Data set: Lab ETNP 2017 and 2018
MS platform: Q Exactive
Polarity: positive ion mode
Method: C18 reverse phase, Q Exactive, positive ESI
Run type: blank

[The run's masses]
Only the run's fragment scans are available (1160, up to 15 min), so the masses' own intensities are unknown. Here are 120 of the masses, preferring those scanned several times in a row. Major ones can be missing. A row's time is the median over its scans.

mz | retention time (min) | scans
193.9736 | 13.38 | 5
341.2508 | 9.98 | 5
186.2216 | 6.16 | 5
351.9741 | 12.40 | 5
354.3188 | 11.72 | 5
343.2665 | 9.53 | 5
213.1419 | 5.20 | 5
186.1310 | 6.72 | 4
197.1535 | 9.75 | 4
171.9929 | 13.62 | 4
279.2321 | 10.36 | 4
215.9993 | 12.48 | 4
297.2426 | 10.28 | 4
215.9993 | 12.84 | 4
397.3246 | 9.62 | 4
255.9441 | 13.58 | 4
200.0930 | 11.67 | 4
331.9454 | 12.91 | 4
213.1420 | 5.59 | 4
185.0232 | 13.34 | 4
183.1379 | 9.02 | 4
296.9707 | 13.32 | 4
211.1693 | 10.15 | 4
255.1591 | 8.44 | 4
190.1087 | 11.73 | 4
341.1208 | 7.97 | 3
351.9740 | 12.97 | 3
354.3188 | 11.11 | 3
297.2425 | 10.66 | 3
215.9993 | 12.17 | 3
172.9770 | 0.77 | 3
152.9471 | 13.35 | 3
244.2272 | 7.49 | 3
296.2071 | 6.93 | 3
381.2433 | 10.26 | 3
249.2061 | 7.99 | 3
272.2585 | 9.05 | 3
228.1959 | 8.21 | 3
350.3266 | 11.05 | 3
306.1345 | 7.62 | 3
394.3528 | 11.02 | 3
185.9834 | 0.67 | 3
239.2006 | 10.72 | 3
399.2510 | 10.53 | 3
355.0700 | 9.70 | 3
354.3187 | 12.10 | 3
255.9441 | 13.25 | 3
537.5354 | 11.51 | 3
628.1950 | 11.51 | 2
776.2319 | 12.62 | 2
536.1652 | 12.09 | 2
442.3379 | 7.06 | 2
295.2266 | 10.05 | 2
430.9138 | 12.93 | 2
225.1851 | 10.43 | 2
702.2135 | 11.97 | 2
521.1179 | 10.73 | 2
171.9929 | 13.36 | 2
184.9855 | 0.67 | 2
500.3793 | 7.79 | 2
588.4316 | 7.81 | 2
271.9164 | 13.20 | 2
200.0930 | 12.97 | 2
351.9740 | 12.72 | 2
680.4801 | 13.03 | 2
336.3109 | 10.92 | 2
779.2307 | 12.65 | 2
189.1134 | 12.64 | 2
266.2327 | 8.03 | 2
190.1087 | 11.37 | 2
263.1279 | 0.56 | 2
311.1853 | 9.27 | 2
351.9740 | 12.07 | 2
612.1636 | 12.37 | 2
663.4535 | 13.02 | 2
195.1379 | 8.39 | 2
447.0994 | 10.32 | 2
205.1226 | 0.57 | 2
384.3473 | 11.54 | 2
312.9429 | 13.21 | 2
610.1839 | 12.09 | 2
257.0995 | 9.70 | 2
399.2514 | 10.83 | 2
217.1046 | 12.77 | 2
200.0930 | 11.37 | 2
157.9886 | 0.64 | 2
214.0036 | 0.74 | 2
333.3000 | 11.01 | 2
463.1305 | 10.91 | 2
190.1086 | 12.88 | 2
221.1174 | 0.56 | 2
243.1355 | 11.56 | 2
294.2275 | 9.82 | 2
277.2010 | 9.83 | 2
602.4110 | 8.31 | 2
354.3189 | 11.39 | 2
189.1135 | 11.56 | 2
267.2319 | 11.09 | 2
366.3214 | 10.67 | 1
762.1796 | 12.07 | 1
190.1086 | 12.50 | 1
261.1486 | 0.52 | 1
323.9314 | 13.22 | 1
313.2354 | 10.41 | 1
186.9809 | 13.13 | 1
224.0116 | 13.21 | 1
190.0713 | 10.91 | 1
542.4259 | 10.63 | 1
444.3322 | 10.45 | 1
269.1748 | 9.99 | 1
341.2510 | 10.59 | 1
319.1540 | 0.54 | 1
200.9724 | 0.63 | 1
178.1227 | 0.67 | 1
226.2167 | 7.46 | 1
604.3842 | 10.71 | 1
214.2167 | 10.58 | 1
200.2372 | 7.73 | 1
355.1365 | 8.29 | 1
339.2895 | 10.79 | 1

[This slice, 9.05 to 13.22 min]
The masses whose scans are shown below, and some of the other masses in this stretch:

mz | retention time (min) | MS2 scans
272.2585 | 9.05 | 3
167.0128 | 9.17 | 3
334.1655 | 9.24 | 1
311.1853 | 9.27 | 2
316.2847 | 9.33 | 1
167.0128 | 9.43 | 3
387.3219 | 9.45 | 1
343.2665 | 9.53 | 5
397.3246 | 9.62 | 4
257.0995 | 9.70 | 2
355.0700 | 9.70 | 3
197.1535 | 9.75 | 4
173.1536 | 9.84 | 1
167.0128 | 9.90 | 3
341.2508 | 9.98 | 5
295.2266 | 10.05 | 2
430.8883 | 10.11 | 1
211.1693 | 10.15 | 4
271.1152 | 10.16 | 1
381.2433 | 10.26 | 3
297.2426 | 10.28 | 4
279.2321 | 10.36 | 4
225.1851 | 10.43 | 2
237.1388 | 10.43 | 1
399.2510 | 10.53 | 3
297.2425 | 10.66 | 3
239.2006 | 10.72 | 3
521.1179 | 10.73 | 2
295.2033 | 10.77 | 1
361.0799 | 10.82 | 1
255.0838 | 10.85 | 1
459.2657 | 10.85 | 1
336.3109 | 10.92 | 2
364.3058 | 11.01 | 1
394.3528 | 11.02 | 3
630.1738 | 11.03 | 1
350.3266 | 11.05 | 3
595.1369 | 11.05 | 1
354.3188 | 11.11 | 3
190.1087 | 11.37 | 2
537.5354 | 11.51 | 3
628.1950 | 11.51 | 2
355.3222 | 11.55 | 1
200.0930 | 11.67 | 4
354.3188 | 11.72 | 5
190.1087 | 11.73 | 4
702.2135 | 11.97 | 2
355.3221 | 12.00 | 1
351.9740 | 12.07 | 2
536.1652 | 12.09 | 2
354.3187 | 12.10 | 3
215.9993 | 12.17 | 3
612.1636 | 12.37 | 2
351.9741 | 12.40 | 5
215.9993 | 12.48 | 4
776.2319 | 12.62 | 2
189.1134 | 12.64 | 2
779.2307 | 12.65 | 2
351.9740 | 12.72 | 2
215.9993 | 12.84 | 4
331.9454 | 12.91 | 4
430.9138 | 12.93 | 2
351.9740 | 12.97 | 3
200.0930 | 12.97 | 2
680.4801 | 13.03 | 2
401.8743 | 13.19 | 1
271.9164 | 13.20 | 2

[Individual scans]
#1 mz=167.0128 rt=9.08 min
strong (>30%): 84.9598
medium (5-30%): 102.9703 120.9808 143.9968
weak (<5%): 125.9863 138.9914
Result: Likely inorganic or metal-containing ion. Confidence 0.80.

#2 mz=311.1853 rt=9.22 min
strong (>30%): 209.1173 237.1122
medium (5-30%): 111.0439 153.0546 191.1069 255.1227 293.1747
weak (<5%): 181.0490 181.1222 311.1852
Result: Likely formula C17H26O5 ([M+H]+, ion C17H27O5+). Confidence 0.83.
Fragment ions:
  m/z 111.0439 C6H7O2+
  m/z 153.0546 C8H9O3+
  m/z 191.1069 C12H15O2+
  m/z 209.1173 C12H17O3+
  m/z 237.1122 C13H17O4+ (C4H10O lost)
  m/z 255.1227 C13H19O5+ (C4H8 lost)
  m/z 293.1747 C17H25O4+ (H2O lost)
  m/z 311.1852 C17H27O5+ (precursor)

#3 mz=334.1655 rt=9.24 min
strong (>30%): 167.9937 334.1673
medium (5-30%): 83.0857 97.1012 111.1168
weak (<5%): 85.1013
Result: Likely formula C19H27NS2 ([M+H]+, ion C19H28NS2+). Confidence 0.85. Class: Benzothiazoles.
Fragment ions:
  m/z 83.0857 C6H11+
  m/z 97.1012 C7H13+
  m/z 111.1168 C8H15+
  m/z 167.9937 C7H6NS2+
  m/z 334.1673 C19H28NS2+ (precursor)

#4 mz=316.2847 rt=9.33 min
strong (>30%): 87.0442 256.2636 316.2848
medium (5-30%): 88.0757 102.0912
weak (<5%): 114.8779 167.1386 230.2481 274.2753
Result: [M+H]+ of C18H37NO3; a weak lead is 2-[dodecyl(2-hydroxyethyl)amino]ethyl acetate, CCCCCCCCCCCCN(CCO)CCOC(C)=O or something close to it. Confidence 0.59.
Fragment ions:
  m/z 87.0442 C4H7O2+
  m/z 88.0757 C4H10NO+
  m/z 102.0912 C5H12NO+
  m/z 230.2481 C14H32NO+ (C4H6O2 lost)
  m/z 256.2636 C16H34NO+ (C2H4O2 lost)
  m/z 274.2753 C16H36NO2+ (C2H2O lost)
  m/z 316.2848 C18H38NO3+ (precursor)

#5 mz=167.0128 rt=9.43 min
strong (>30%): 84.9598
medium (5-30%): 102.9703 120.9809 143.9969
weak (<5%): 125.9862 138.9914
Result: Likely inorganic or metal-containing ion. Confidence 0.80.

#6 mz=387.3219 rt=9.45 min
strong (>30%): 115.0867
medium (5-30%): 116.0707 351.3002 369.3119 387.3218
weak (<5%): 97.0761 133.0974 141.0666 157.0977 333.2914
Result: [M+H]+ of C21H42N2O4; a weak lead is 3-hydroxyhexadecanoyl ornithine, CCCCCCCCCCCCCC(O)CC(=O)NC(CCCN)C(=O)O or something close to it. Confidence 0.55.
Fragment ions:
  m/z 97.0761 C5H9N2+
  m/z 115.0867 C5H11N2O+
  m/z 116.0707 C5H10NO2+
  m/z 333.2914 C21H37N2O+ (3 H2O lost)
  m/z 351.3002 C21H39N2O2+ (2 H2O lost)
  m/z 369.3119 C21H41N2O3+ (H2O lost)
  m/z 387.3218 C21H43N2O4+ (precursor)

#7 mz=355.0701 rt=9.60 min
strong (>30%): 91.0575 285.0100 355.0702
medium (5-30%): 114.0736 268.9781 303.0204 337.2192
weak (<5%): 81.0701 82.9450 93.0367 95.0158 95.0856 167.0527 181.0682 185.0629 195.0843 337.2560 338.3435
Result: Likely siloxane background ion. Confidence 0.95.

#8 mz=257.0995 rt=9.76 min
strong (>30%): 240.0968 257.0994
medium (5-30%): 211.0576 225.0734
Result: Likely formula C16H16OS ([M+H]+, ion C16H17OS+). Confidence 0.90.
Fragment ions:
  m/z 211.0576 C14H11S+ (C2H6O lost)
  m/z 225.0734 C15H13S+ (CH4O lost)
  m/z 240.0968 C16H16S+•
  m/z 257.0994 C16H17OS+ (precursor)
Chance of each structure for C16H16OS [M+H]+:
  3-ethyl-8-methyl-6H-benzo[c]thiochromene 5-oxide, CCc1ccc2c(c1)S(=O)Cc1cc(C)ccc1-2 4%
  2,9,9-trimethylthioxanthene 10-oxide, Cc1ccc2c(c1)C(C)(C)c1ccccc1S2=O 3%
  CCc1ccc2c(c1)S(=O)c1cc(CC)ccc1-2 (in silico) 3%
  not listed 90%

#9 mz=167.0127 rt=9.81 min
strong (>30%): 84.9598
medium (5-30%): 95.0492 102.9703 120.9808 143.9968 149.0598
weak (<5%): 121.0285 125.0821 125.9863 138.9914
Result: Likely inorganic or metal-containing ion. Confidence 0.80.

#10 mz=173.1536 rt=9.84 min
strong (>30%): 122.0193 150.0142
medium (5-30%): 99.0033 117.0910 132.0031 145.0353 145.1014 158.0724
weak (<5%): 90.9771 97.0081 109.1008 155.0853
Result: Likely formula C10H20O2 ([M+H]+, ion C10H21O2+). Much of the strong signal is not assigned to this ion.

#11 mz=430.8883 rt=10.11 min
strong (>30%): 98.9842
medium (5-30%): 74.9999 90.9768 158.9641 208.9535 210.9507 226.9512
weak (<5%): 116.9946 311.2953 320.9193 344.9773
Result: Likely inorganic or metal-containing ion. Confidence 0.80.

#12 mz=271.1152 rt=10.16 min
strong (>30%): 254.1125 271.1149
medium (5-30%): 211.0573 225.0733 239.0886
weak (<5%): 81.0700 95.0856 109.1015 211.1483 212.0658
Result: Precursor loses C2H6O to 225.0733. Ranked ion formulas (unconfirmed): C17H19OS+, score 0.72; C11H20NaO6+, score 0.19. Under C17H19OS+: fragments: 239.0886 C16H15S+, 225.0733 C15H13S+, 211.0573 C14H11S+. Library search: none.

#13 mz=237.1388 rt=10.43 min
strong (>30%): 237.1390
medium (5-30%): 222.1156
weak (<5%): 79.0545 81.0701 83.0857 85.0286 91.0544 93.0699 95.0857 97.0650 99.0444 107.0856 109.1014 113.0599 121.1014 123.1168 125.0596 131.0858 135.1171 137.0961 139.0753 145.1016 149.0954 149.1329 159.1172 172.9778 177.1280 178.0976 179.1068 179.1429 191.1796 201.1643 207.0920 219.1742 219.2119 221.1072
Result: Best ion formula, uncertain: C16H17N2+. Confidence 0.59.
Fragment ions:
  m/z 79.0545 C6H7+
  m/z 81.0701 C6H9+
  m/z 83.0857 C6H11+
  m/z 91.0544 C7H7+
  m/z 93.0699 C7H9+
  m/z 95.0857 C7H11+
  m/z 107.0856 C8H11+
  m/z 109.1014 C8H13+
  m/z 121.1014 C9H13+
  m/z 131.0858 C10H11+
  m/z 145.1016 C11H13+ (C5H4N2 lost)
  m/z 159.1172 C12H15+ (C4H2N2 lost)
  m/z 207.0920 C14H11N2+ (C2H6 lost)
  m/z 221.1072 C15H13N2+ (CH4 lost)
  m/z 222.1156 C15H14N2+•
  m/z 237.1390 C16H17N2+ (precursor)
Chance of each structure for C16H16N2 [M+H]+:
  3,4,7,8-tetramethyl-1,10-phenanthroline, Cc1cnc2c(ccc3c(C)c(C)cnc32)c1C 31%
  not listed 69%

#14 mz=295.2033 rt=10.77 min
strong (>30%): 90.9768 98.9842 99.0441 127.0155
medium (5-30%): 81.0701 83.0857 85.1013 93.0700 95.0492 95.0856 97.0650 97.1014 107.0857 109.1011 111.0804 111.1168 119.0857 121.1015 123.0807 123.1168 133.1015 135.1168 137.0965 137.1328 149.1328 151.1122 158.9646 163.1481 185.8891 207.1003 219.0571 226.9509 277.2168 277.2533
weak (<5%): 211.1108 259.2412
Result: Best ion formula, uncertain: C14H32O4P+. Confidence 0.79. Class: Organic phosphoric acids and derivatives.
Fragment ions:
  m/z 81.0701 C6H9+
  m/z 83.0857 C6H11+
  m/z 85.1013 C6H13+
  m/z 93.0700 C7H9+
  m/z 95.0492 C6H7O+
  m/z 95.0856 C7H11+
  m/z 97.0650 C6H9O+
  m/z 97.1014 C7H13+
  m/z 98.9842 H4O4P+
  m/z 107.0857 C8H11+
  m/z 109.1011 C8H13+
  m/z 111.0804 C7H11O+
  m/z 111.1168 C8H15+
  m/z 119.0857 C9H11+
  m/z 121.1015 C9H13+
  m/z 123.0807 C8H11O+
  m/z 123.1168 C9H15+
  m/z 127.0155 C2H8O4P+
  m/z 133.1015 C10H13+
  m/z 135.1168 C10H15+
  m/z 137.0965 C9H13O+
  m/z 137.1328 C10H17+
  m/z 149.1328 C11H17+
  m/z 151.1122 C10H15O+
  m/z 163.1481 C12H19+
Chance of each structure for C14H31O4P [M+H]+:
  dodecan-2-yl ethyl hydrogen phosphate, CCCCCCCCCCC(C)OP(=O)(O)OCC 5%
  dodecyl ethyl hydrogen phosphate, CCCCCCCCCCCCOP(=O)(O)OCC 4%
  diheptyl hydrogen phosphate, CCCCCCCOP(=O)(O)OCCCCCCC 4%
  not listed 87%

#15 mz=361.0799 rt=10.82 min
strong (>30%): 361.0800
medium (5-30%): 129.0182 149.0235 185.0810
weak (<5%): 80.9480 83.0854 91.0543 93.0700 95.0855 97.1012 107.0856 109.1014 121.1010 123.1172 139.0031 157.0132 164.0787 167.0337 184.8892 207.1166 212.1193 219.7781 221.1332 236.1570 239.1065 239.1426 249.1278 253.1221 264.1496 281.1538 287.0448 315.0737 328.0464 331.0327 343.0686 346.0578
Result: By mass alone: 109.1014 C8H13+, 97.1012 C7H13+, 95.0855 C7H11+. Ranked ion formulas (unconfirmed): C13H18N2O8P+, score 0.44; C14H18ClN2O7+, score 0.09. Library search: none.

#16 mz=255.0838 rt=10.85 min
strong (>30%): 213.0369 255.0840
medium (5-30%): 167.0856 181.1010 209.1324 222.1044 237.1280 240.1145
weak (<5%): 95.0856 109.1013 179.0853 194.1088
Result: Tentatively 2-Isopropylthioxanthone, CC(C)c1ccc2sc3ccccc3c(=O)c2c1 (C16H14OS, [M+H]+). Confidence 0.69.
Fragment ions:
  m/z 167.0856 C13H11+ (C3H4OS lost)
  m/z 179.0853 C14H11+ (C2H4OS lost)
  m/z 181.1010 C14H13+ (C2H2OS lost)
  m/z 213.0369 C13H9OS+ (C3H6 lost)
  m/z 255.0840 C16H15OS+ (precursor)
Chance of each structure for C16H14OS [M+H]+:
  2-Isopropylthioxanthone, CC(C)c1ccc2sc3ccccc3c(=O)c2c1 69%
  not listed 31%

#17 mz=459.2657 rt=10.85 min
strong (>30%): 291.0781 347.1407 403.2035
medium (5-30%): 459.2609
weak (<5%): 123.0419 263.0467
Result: Best ion formula, uncertain: C27H40O4P+. Confidence 0.54.
Fragment ions:
  m/z 291.0781 C15H16O4P+
  m/z 347.1407 C19H24O4P+
  m/z 403.2035 C23H32O4P+ (C4H8 lost)
  m/z 459.2609 C27H40O4P+ (precursor)

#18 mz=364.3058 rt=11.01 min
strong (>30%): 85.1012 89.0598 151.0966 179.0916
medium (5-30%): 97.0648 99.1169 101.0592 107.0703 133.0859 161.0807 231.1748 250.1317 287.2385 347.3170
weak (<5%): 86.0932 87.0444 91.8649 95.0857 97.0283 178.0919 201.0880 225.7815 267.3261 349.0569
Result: Likely formula C19H38O5 ([M+NH4]+, ion C19H42NO5+). Confidence 0.78.
Fragment ions:
  m/z 85.1012 C6H13+
  m/z 87.0444 C4H7O2+
  m/z 95.0857 C7H11+
  m/z 97.0648 C6H9O+
  m/z 99.1169 C7H15+
  m/z 101.0592 C5H9O2+
  m/z 107.0703 C4H11O3+
  m/z 151.0966 C6H15O4+
  m/z 161.0807 C7H13O4+
  m/z 179.0916 C7H15O5+

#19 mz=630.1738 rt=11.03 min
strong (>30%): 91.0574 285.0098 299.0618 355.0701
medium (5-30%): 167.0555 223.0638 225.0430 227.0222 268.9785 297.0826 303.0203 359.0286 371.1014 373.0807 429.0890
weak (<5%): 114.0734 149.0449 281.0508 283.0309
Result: Likely siloxane background ion. Confidence 0.95.

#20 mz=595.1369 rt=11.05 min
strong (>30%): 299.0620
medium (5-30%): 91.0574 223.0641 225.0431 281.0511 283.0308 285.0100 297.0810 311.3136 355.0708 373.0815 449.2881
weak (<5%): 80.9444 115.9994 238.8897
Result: Likely siloxane background ion. Confidence 0.95.

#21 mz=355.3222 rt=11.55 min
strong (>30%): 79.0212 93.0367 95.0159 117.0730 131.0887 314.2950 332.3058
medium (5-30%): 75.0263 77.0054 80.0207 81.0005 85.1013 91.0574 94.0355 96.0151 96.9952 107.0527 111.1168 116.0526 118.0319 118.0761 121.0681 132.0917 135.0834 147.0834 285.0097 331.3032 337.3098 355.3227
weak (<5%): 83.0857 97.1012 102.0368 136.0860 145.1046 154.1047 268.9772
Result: By mass alone: 111.1168 C8H15+, 85.1013 C6H13+. No formula scored well. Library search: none.

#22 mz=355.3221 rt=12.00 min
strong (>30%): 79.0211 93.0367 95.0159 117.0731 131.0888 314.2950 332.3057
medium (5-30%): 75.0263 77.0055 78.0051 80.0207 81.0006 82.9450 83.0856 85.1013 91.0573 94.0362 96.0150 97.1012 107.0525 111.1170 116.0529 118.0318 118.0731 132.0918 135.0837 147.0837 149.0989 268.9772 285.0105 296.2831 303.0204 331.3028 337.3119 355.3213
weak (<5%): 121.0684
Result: By mass alone: 111.1170 C8H15+, 97.1012 C7H13+, 85.1013 C6H13+, 83.0856 C6H11+. No formula scored well. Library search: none.

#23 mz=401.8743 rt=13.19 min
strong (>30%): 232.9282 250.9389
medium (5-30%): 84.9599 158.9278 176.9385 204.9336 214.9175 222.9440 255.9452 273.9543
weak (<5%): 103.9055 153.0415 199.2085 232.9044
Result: Likely inorganic or metal-containing ion. Confidence 0.80.

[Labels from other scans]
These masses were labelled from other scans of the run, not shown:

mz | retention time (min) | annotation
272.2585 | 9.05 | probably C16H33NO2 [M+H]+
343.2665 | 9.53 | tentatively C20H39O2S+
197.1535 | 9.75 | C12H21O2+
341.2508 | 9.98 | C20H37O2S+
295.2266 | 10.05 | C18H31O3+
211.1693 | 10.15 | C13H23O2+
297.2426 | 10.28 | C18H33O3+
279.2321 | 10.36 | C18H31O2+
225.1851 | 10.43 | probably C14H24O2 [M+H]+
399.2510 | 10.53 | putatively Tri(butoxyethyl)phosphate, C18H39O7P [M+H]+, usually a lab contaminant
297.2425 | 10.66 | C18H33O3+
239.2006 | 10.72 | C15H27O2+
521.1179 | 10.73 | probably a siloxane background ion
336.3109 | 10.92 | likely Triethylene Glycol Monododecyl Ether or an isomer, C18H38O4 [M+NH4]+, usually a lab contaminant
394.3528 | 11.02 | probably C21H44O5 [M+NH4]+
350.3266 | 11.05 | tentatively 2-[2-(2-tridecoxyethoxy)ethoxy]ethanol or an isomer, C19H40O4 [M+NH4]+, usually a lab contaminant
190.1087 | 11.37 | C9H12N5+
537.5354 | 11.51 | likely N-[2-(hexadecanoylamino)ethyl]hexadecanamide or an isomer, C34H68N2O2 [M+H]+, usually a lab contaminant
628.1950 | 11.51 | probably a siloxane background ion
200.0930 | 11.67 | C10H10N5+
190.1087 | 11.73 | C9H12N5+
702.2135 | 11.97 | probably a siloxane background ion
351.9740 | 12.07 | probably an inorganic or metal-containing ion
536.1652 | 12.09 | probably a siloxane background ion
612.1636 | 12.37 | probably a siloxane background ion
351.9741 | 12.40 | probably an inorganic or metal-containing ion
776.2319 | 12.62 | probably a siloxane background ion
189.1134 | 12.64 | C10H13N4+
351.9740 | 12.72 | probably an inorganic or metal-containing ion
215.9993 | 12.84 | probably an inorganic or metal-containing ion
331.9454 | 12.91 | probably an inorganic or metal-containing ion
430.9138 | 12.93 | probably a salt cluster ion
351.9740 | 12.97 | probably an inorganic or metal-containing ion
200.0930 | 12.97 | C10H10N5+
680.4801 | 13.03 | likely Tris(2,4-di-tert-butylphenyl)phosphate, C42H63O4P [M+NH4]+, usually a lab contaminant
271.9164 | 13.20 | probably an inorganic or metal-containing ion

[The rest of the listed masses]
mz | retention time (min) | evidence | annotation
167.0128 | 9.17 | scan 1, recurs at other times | probably an inorganic or metal-containing ion (perhaps background, or a peak's tail)
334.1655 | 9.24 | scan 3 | probably C19H27NS2 [M+H]+
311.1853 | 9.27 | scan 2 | probably C17H26O5 [M+H]+
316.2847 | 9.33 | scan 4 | tentatively 2-[dodecyl(2-hydroxyethyl)amino]ethyl acetate or an isomer, C18H37NO3 [M+H]+, usually a lab contaminant
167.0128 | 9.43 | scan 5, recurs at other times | probably an inorganic or metal-containing ion (perhaps background, or a peak's tail)
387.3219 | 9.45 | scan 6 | tentatively 3-hydroxyhexadecanoyl ornithine or an isomer, C21H42N2O4 [M+H]+
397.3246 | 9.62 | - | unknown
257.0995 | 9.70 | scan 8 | probably C16H16OS [M+H]+
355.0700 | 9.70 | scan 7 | probably a siloxane background ion
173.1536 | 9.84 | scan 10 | probably C10H20O2 [M+H]+ (the spectrum may be mixed)
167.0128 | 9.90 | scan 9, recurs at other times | probably an inorganic or metal-containing ion (perhaps background, or a peak's tail)
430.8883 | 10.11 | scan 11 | probably an inorganic or metal-containing ion
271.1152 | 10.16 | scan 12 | unknown
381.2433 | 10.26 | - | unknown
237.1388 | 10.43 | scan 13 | tentatively C16H17N2+
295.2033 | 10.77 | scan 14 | tentatively C14H32O4P+
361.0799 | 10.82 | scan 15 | unknown
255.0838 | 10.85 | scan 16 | tentatively 2-Isopropylthioxanthone, C16H14OS [M+H]+, usually a lab contaminant
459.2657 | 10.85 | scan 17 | tentatively C27H40O4P+
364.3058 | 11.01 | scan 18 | probably C19H38O5 [M+NH4]+
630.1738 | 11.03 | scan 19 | probably a siloxane background ion
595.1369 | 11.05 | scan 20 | probably a siloxane background ion
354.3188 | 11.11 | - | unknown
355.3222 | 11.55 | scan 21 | unknown
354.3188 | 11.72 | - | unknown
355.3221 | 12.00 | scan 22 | unknown
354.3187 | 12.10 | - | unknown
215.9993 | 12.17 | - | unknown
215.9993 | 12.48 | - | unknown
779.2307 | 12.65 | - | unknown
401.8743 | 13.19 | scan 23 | probably an inorganic or metal-containing ion